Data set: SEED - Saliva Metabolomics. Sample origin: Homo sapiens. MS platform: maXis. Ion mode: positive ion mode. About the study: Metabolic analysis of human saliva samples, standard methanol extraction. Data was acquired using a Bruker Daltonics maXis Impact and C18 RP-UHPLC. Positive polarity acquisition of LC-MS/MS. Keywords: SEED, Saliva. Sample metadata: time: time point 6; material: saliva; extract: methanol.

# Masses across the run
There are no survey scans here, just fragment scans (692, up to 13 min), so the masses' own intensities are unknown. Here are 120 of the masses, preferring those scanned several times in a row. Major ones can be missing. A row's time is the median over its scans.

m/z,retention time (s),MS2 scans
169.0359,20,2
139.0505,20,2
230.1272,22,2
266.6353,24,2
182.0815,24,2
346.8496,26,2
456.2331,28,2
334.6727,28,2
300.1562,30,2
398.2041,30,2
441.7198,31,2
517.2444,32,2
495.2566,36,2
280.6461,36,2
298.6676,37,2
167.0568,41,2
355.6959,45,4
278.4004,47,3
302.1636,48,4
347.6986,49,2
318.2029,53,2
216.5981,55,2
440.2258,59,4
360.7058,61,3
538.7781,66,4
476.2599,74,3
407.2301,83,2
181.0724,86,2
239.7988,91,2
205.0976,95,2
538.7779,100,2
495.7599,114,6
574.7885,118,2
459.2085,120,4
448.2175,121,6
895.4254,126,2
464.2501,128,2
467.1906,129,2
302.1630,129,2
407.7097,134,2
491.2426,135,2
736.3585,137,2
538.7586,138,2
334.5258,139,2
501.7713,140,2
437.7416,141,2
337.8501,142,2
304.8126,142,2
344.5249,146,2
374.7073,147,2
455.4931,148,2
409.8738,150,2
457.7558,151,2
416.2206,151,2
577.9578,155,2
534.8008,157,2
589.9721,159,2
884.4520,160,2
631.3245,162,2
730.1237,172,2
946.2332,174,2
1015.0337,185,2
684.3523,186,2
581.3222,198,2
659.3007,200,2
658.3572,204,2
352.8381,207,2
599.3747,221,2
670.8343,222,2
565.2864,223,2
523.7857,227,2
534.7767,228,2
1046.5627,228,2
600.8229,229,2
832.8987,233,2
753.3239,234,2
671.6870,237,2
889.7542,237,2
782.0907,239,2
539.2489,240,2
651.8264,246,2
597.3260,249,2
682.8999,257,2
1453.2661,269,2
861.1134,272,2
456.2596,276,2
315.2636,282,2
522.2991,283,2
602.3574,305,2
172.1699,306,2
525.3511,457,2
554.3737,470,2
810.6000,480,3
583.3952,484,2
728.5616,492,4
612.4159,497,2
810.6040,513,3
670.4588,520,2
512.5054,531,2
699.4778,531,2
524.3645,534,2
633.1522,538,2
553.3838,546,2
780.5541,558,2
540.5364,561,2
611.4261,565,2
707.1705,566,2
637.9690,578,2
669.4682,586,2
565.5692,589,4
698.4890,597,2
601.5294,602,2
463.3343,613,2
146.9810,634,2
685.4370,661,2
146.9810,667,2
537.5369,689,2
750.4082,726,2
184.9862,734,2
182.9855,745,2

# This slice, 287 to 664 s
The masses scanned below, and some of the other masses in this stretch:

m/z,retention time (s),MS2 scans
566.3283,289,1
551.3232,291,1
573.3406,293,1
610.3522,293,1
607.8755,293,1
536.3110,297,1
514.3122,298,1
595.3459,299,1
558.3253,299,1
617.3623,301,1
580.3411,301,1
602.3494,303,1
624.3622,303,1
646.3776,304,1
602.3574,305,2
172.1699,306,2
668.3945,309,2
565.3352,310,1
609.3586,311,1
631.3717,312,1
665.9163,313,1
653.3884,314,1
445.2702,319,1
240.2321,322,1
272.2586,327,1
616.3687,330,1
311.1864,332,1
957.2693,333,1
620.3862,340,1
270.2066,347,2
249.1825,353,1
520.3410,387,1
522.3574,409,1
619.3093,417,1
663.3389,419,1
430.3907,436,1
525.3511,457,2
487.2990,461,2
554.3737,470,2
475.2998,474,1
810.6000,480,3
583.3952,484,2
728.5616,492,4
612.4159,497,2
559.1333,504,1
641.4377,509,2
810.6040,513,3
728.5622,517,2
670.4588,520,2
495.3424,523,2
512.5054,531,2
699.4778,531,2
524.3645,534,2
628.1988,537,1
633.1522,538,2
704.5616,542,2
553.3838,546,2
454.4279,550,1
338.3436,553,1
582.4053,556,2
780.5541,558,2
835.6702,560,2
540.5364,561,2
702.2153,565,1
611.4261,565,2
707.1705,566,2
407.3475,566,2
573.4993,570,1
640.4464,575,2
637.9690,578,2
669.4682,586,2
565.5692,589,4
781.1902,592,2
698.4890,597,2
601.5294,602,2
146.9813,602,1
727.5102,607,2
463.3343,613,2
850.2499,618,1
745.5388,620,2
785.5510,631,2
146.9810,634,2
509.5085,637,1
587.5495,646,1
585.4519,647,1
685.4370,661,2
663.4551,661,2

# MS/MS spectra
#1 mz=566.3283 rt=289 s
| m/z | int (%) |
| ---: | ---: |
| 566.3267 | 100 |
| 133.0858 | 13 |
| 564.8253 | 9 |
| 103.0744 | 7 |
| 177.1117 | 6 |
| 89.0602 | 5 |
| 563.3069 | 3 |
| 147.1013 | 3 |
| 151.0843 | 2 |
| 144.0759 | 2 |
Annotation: Low-mass fragments fit 133.0858 C6H13O3+, 89.0602 C4H9O2+. Possible markers: 133.0858 (polyethylene glycol unit), 89.0602 (polyethylene glycol unit).

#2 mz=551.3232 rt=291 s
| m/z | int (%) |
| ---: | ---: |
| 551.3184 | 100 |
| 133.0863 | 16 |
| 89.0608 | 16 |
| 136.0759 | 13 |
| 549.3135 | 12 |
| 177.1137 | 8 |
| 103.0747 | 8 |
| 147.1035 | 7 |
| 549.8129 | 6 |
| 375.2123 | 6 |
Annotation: Low-mass fragments fit 136.0759 C8H10NO+, 133.0863 C6H13O3+. Possible markers: 136.0759 (tyrosine immonium), 133.0863 (polyethylene glycol unit).

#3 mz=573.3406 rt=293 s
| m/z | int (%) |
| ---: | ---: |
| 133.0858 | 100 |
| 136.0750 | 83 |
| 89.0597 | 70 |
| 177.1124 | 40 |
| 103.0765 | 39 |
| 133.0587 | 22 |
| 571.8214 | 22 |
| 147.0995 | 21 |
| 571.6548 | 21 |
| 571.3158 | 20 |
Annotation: Low-mass fragments fit 89.0597 C4H9O2+. Possible markers: 89.0597 (polyethylene glycol unit).

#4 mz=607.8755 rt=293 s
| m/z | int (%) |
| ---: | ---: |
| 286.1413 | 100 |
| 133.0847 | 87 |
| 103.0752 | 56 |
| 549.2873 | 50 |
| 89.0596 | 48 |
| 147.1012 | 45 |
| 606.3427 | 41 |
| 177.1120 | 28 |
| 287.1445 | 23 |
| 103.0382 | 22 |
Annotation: Low-mass fragments fit 103.0752 C5H11O2+, 89.0596 C4H9O2+. Possible markers: 89.0596 (polyethylene glycol unit).

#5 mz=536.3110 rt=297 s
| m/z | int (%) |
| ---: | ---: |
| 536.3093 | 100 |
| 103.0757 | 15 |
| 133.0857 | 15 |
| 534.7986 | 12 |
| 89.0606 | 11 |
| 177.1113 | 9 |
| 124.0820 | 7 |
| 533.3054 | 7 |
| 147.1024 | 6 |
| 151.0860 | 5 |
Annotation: Low-mass fragments fit 147.1024 C7H15O3+, 103.0757 C5H11O2+.

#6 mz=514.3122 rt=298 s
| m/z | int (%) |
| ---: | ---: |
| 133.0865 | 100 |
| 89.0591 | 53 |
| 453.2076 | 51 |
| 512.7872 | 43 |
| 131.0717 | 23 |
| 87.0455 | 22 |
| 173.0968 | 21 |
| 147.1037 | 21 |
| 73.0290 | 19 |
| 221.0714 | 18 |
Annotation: Low-mass fragments fit 133.0865 C6H13O3+, 73.0290 C3H5O2+. Possible markers: 133.0865 (polyethylene glycol unit).

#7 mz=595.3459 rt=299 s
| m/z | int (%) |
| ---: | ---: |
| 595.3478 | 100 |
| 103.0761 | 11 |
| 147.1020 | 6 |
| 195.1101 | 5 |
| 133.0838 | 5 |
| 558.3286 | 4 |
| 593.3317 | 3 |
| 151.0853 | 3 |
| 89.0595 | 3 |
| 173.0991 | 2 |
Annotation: Low-mass fragments fit 147.1020 C7H15O3+, 103.0761 C5H11O2+, 89.0595 C4H9O2+. Possible markers: 89.0595 (polyethylene glycol unit).

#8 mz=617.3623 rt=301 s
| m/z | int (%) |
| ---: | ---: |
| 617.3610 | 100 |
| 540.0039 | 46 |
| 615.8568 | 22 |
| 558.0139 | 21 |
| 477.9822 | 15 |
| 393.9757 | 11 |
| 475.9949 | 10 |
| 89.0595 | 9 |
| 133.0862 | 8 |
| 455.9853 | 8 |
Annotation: Low-mass fragments fit 133.0862 C6H13O3+, 89.0595 C4H9O2+. Possible markers: 133.0862 (polyethylene glycol unit), 89.0595 (polyethylene glycol unit).

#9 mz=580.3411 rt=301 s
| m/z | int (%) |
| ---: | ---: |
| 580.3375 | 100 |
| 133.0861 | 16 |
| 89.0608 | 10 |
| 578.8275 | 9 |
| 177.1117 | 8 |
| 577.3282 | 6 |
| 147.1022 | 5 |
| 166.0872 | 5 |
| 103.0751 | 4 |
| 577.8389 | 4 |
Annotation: Low-mass fragments fit 166.0872 C9H12NO2+, 147.1022 C7H15O3+, 133.0861 C6H13O3+. Possible markers: 133.0861 (polyethylene glycol unit).

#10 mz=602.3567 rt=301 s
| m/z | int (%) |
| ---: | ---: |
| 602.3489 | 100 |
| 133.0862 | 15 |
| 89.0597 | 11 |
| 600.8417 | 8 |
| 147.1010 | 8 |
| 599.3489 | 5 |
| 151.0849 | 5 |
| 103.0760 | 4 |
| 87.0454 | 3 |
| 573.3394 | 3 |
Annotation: Low-mass fragments fit 133.0862 C6H13O3+, 103.0760 C5H11O2+, 89.0597 C4H9O2+. Possible markers: 133.0862 (polyethylene glycol unit), 89.0597 (polyethylene glycol unit).

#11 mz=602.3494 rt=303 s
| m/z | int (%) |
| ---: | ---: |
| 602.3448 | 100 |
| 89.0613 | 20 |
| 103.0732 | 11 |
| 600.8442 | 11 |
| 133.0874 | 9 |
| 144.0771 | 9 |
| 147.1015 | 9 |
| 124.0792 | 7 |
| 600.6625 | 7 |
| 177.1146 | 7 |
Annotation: Low-mass fragments fit 147.1015 C7H15O3+, 144.0771 C5H10N3O2+.

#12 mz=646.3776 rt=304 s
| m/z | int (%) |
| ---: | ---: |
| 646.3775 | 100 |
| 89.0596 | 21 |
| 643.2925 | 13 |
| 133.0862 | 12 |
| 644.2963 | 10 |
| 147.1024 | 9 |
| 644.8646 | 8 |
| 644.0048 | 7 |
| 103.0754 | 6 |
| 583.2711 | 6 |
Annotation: Low-mass fragments fit 147.1024 C7H15O3+, 133.0862 C6H13O3+, 103.0754 C5H11O2+, 89.0596 C4H9O2+. Possible markers: 133.0862 (polyethylene glycol unit), 89.0596 (polyethylene glycol unit).

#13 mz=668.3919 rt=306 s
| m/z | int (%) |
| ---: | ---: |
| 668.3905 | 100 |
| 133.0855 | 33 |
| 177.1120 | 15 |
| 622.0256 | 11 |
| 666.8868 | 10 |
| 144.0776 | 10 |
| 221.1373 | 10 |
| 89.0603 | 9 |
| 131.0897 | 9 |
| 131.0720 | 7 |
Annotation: Low-mass fragments fit 144.0776 C5H10N3O2+, 89.0603 C4H9O2+. Possible markers: 89.0603 (polyethylene glycol unit).

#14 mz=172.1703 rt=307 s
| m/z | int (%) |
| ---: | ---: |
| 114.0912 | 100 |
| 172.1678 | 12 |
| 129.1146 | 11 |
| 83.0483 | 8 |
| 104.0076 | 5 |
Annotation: Likely formula C10H21NO ([M+H]+, ion C10H22NO+). Confidence 0.96.
Possible structures for C10H21NO [M+H]+ (probability):
- WS-23, CNC(=O)C(C)(C(C)C)C(C)C (0.34)
- something else (0.66)
Annotated peaks:
- 114.0912 = C6H12NO+ loss of C4H10

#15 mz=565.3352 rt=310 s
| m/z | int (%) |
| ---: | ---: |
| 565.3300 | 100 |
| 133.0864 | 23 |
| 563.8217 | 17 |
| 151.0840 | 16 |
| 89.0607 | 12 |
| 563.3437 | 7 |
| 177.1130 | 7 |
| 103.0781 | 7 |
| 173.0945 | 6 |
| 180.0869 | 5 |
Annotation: Low-mass fragments fit 133.0864 C6H13O3+. Possible markers: 133.0864 (polyethylene glycol unit).

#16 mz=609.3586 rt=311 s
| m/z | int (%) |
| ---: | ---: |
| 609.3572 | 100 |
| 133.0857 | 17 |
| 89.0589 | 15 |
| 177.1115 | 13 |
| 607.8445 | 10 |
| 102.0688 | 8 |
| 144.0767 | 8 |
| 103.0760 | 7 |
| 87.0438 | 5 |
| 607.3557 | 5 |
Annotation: Low-mass fragments fit 144.0767 C5H10N3O2+, 103.0760 C5H11O2+.

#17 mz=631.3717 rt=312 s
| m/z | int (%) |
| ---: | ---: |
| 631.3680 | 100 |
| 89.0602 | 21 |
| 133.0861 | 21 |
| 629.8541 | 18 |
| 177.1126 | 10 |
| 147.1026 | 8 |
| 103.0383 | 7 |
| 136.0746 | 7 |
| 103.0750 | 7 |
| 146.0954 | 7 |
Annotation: Low-mass fragments fit 133.0861 C6H13O3+, 89.0602 C4H9O2+. Possible markers: 133.0861 (polyethylene glycol unit), 89.0602 (polyethylene glycol unit).

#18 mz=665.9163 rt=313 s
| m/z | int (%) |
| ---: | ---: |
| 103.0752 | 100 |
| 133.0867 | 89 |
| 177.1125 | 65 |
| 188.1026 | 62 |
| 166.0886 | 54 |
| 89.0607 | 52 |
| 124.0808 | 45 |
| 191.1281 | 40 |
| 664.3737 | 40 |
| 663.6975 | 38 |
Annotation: Low-mass fragments fit 133.0867 C6H13O3+, 103.0752 C5H11O2+. Possible markers: 133.0867 (polyethylene glycol unit).

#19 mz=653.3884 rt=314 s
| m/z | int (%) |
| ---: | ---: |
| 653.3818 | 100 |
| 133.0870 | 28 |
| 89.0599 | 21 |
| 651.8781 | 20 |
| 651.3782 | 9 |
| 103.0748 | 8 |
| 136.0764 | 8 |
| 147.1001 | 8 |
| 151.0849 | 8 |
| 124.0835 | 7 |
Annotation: Low-mass fragments fit 136.0764 C8H10NO+, 89.0599 C4H9O2+. Possible markers: 136.0764 (tyrosine immonium), 89.0599 (polyethylene glycol unit).

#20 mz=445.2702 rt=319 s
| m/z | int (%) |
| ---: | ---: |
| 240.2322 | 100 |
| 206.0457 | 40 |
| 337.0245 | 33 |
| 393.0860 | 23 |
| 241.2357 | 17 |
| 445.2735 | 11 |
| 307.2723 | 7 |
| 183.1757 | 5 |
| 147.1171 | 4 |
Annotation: Tentative composition C20H42N2NaO5S+. A better scan would help confirm this.

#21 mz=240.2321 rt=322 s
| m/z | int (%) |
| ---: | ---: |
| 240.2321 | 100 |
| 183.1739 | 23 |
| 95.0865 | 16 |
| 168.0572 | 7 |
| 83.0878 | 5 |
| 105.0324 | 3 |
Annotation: Composition C15H30NO+; not identified further. Possibly formed in the source.

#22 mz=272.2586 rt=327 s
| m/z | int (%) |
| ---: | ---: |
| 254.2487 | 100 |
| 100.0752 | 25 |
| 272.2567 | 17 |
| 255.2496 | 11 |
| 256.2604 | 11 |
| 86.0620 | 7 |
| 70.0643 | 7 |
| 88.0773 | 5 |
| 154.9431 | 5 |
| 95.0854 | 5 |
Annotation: Likely formula C16H33NO2 ([M+H]+, ion C16H34NO2+). A better scan would help confirm this. Confidence 0.74.
Possible structures for C16H33NO2 [M+H]+ (probability):
- 2-(Dodecyldimethylammonio)acetate, CCCCCCCCCCCC[N+](C)(C)CC(=O)[O-] (0.29)
- something else (0.71)
Annotated peaks:
- 95.0854 = C7H11+
- 100.0752 = C5H10NO+
- 254.2487 = C16H32NO+ loss of H2O
- 272.2567 = precursor

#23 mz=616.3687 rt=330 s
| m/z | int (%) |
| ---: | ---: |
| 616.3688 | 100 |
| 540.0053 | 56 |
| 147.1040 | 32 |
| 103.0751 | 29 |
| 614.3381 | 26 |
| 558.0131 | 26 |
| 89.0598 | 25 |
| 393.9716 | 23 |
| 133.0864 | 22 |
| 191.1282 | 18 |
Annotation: Low-mass fragments fit 133.0864 C6H13O3+, 89.0598 C4H9O2+. Possible markers: 133.0864 (polyethylene glycol unit), 89.0598 (polyethylene glycol unit).

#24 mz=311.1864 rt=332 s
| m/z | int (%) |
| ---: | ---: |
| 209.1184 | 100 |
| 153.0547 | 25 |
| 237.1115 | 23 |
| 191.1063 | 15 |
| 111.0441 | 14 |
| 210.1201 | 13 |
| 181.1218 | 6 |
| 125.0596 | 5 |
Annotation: Tentative composition C17H27O5+. A better scan would help confirm this. Confidence 0.72.
Annotated peaks:
- 111.0441 = C6H7O2+
- 125.0596 = C7H9O2+
- 153.0547 = C8H9O3+
- 191.1063 = C12H15O2+
- 209.1184 = C12H17O3+

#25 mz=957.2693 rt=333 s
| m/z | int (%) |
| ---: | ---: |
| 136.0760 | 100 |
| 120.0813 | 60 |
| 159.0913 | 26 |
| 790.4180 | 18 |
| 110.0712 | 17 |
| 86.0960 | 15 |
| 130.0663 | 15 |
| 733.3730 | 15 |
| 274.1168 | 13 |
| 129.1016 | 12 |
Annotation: Low-mass fragments fit 136.0760 C8H10NO+, 120.0813 C8H10N+, 110.0712 C5H8N3+. Possible markers: 136.0760 (tyrosine immonium), 120.0813 (phenylalanine immonium), 110.0712 (histidine immonium).

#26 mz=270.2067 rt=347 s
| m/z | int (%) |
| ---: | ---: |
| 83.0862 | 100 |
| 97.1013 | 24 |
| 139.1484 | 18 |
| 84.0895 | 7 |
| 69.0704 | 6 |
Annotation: Composition C15H28NO3+; not identified further. Confidence 1.00. Likely class: Carboxylic acids and derivatives.
Annotated peaks:
- 69.0704 = C5H9+
- 83.0862 = C6H11+
- 97.1013 = C7H13+
- 139.1484 = C10H19+

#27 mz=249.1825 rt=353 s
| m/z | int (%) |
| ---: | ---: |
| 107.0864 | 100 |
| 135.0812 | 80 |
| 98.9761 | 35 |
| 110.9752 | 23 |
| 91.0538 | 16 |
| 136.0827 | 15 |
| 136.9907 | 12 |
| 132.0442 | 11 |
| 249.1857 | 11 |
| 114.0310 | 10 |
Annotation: Unknown.

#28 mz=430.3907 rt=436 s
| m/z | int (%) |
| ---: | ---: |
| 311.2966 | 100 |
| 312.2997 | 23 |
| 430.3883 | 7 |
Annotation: Tentative composition C25H52NO4+.

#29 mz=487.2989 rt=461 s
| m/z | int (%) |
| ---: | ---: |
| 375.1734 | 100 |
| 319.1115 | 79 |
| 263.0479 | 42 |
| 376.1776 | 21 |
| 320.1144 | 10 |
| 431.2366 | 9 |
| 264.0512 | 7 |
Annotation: [M+H]+ of C29H43O4P; best candidate, uncertain: CC(C)(C)c1cc2c(c(C(C)(C)C)c1)OP(=O)(O)Oc1c(cc(C(C)(C)C)cc1C(C)(C)C)C2. Confidence 0.58. Likely class: Organic phosphoric acids and derivatives.
Possible structures for C29H43O4P [M+H]+ (probability):
- CC(C)(C)c1cc2c(c(C(C)(C)C)c1)OP(=O)(O)Oc1c(cc(C(C)(C)C)cc1C(C)(C)C)C2 (0.58)
- something else (0.42)
Annotated peaks:
- 263.0479 = C13H12O4P+
- 375.1734 = C21H28O4P+
- 431.2366 = C25H36O4P+ loss of C4H8

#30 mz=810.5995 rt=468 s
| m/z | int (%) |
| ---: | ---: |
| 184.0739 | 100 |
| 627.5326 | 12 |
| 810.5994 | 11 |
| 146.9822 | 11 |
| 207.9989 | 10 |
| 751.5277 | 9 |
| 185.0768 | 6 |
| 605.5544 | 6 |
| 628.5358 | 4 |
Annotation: Composition C44H86NNaO8P+; not identified further. Confidence 0.95. Likely class: Glycerophospholipids.
Annotated peaks:
- 146.9822 = C2H5NaO4P+
- 207.9989 = C3H8NNaO6P+
- 627.5326 = C39H72NaO4+
- 751.5277 = C41H77NaO8P+ loss of C3H9N
- 810.5994 = precursor

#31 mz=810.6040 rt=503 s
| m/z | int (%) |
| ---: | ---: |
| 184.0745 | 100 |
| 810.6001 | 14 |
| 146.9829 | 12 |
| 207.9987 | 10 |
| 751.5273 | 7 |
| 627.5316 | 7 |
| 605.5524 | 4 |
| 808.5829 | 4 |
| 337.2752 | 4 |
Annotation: Composition C44H86NNaO8P+; not identified further. Confidence 0.95. Likely class: Glycerophospholipids.
Annotated peaks:
- 146.9829 = C2H5NaO4P+
- 207.9987 = C3H8NNaO6P+
- 337.2752 = C21H37O3+
- 605.5524 = C39H73O4+
- 751.5273 = C41H77NaO8P+ loss of C3H9N
- 810.6001 = precursor

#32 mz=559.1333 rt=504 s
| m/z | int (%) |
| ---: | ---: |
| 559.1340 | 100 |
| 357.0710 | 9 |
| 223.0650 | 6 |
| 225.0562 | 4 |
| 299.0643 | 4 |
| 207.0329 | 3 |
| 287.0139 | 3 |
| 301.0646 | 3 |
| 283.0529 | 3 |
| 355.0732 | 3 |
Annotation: Likely siloxane background ion. A better scan would help confirm this. Confidence 0.93.

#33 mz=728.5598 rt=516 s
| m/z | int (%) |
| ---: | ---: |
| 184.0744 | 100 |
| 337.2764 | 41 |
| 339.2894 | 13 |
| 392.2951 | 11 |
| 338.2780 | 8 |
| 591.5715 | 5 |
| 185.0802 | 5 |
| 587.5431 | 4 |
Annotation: Composition C41H79NO7P+; not identified further. Confidence 1.00. Likely class: Glycerophospholipids.
Annotated peaks:
- 184.0744 = C5H15NO4P+
- 337.2764 = C24H35N+•
- 339.2894 = C21H39O3+
- 392.2951 = C27H38NO+
- 587.5431 = C39H71O3+
- 591.5715 = C39H75O3+

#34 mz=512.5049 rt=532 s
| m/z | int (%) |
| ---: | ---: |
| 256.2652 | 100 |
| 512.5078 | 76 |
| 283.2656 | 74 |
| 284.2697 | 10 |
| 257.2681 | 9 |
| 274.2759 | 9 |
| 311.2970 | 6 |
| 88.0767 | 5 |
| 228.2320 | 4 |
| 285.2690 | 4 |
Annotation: Composition C32H66NO3+; not identified further. A better scan would help confirm this. Confidence 0.97.
Annotated peaks:
- 88.0767 = C4H10NO+
- 228.2320 = C14H30NO+
- 256.2652 = C16H34NO+
- 512.5078 = precursor

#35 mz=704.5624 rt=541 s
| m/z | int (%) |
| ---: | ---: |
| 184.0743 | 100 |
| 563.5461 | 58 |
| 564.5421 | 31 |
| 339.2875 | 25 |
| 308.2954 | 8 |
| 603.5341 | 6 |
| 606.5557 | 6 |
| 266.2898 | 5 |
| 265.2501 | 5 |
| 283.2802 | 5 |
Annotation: Tentative composition C39H79NO7P+. A better scan would help confirm this. Confidence 0.69.
Annotated peaks:
- 184.0743 = C5H15NO4P+
- 308.2954 = C20H38NO+

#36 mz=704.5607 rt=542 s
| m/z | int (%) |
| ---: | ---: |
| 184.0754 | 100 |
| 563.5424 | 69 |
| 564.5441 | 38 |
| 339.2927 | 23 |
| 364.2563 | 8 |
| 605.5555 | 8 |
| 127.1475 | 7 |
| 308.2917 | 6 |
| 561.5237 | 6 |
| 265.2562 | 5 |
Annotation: Composition C39H79NO7P+; not identified further. Confidence 0.99. Likely class: Glycerophospholipids.
Annotated peaks:
- 184.0754 = C12H10NO+
- 339.2927 = C24H37N+•
- 563.5424 = C37H71O3+

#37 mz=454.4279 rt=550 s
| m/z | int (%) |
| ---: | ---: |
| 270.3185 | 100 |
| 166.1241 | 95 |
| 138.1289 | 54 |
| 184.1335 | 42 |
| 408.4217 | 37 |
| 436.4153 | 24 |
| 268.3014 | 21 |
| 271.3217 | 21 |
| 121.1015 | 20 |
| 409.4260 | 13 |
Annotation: Precursor loses CH2O2 to 408.4217. Low-mass fragments fit 121.1015 C9H13+.

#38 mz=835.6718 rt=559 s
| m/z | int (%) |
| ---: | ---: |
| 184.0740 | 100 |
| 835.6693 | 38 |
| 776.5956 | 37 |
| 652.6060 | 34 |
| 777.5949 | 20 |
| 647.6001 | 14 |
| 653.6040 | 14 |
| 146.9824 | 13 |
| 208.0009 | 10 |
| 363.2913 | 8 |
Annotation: Composition C47H93N2NaO6P+; not identified further. Confidence 0.93. Likely class: Sphingolipids.
Annotated peaks:
- 146.9824 = C2H5NaO4P+
- 652.6060 = C44H78NO2+
- 776.5956 = C44H84NNaO6P+ loss of C3H9N
- 835.6693 = precursor

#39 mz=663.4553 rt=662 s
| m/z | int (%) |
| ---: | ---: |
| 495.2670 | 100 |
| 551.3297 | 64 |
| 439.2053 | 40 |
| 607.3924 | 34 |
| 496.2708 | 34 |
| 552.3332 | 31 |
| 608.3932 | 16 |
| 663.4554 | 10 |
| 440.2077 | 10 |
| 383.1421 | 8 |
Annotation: [M+H]+, C42H63O4P, CC(C)(C)c1ccc(OP(=O)(Oc2ccc(C(C)(C)C)cc2C(C)(C)C)Oc2ccc(C(C)(C)C)cc2C(C)(C)C)c(C(C)(C)C)c1, Tris(2,4-di-tert-butylphenyl)phosphate [level 2]. Compound class: Organic phosphoric acids and derivatives.
Annotated peaks:
- 383.1421 = C22H24O4P+
- 439.2053 = C26H32O4P+
- 495.2670 = C30H40O4P+
- 551.3297 = C34H48O4P+
- 607.3924 = C38H56O4P+ loss of C4H8
- 663.4554 = precursor

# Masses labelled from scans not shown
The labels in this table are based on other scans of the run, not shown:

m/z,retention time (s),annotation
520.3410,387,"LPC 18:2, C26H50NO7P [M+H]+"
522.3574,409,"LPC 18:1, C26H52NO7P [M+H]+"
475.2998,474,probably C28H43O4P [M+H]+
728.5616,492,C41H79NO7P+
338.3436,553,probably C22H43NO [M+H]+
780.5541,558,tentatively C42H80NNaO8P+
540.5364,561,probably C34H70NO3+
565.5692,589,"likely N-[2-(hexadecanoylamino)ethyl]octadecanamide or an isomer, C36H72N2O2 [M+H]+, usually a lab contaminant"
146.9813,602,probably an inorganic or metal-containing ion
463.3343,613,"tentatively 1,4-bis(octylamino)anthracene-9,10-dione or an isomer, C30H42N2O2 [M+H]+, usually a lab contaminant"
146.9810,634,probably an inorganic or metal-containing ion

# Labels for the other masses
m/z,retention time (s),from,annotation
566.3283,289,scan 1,unlabelled
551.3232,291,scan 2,unlabelled
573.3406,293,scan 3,unlabelled
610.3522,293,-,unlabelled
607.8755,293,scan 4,unlabelled
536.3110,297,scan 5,unlabelled
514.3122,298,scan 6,unlabelled
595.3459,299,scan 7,unlabelled
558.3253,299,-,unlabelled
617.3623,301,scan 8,unlabelled
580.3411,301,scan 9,unlabelled
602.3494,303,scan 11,unlabelled
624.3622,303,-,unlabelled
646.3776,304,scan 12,unlabelled
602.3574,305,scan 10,unlabelled
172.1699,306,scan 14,probably C10H21NO [M+H]+
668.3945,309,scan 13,unlabelled
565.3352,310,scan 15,unlabelled
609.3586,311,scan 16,unlabelled
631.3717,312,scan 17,unlabelled
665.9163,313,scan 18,unlabelled
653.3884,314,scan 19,unlabelled
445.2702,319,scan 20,tentatively C20H42N2NaO5S+
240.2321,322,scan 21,probably C15H30NO+
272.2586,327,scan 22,probably C16H33NO2 [M+H]+
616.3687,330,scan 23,unlabelled
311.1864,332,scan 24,tentatively C17H27O5+
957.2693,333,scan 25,unlabelled
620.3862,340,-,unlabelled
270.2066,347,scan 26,C15H28NO3+
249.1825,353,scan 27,unlabelled
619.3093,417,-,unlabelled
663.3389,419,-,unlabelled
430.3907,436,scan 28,tentatively C25H52NO4+
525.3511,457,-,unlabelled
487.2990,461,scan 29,"tentatively CC(C)(C)c1cc2c(c(C(C)(C)C)c1)OP(=O)(O)Oc1c(cc(C(C)(C)C)cc1C(C)(C)C)C2, C29H43O4P [M+H]+, usually a lab contaminant"
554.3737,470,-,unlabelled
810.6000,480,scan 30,C44H86NNaO8P+
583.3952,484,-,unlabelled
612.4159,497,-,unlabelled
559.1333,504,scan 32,probably a siloxane background ion
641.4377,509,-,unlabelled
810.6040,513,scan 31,C44H86NNaO8P+
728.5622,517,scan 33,C41H79NO7P+
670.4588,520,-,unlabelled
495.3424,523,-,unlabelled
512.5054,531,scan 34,probably C32H66NO3+
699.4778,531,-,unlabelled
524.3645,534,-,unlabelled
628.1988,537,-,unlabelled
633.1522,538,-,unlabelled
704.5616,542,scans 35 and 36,tentatively C39H79NO7P+
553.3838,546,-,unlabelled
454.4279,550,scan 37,unlabelled
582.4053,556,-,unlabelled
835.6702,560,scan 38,C47H93N2NaO6P+
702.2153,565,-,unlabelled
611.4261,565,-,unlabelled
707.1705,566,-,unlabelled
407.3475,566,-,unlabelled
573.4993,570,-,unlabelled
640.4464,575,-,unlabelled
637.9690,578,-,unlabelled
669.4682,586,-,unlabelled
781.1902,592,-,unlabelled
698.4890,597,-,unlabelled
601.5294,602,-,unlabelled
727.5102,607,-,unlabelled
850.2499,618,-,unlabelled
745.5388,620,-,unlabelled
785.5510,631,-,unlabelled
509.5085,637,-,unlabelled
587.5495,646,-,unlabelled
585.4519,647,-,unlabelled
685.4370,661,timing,"probably [M+Na]+ of the molecule that gives 663.4551 (putatively Tris(2,4-di-tert-butylphenyl)phosphate), usually a lab contaminant"
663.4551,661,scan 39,"putatively Tris(2,4-di-tert-butylphenyl)phosphate, C42H63O4P [M+H]+, usually a lab contaminant"

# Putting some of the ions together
- At 661 s, 2 masses probably come from one molecule, putatively Tris(2,4-di-tert-butylphenyl)phosphate (C42H63O4P), usually a lab contaminant: 663.4551 [M+H]+ and 685.4370 [M+Na]+.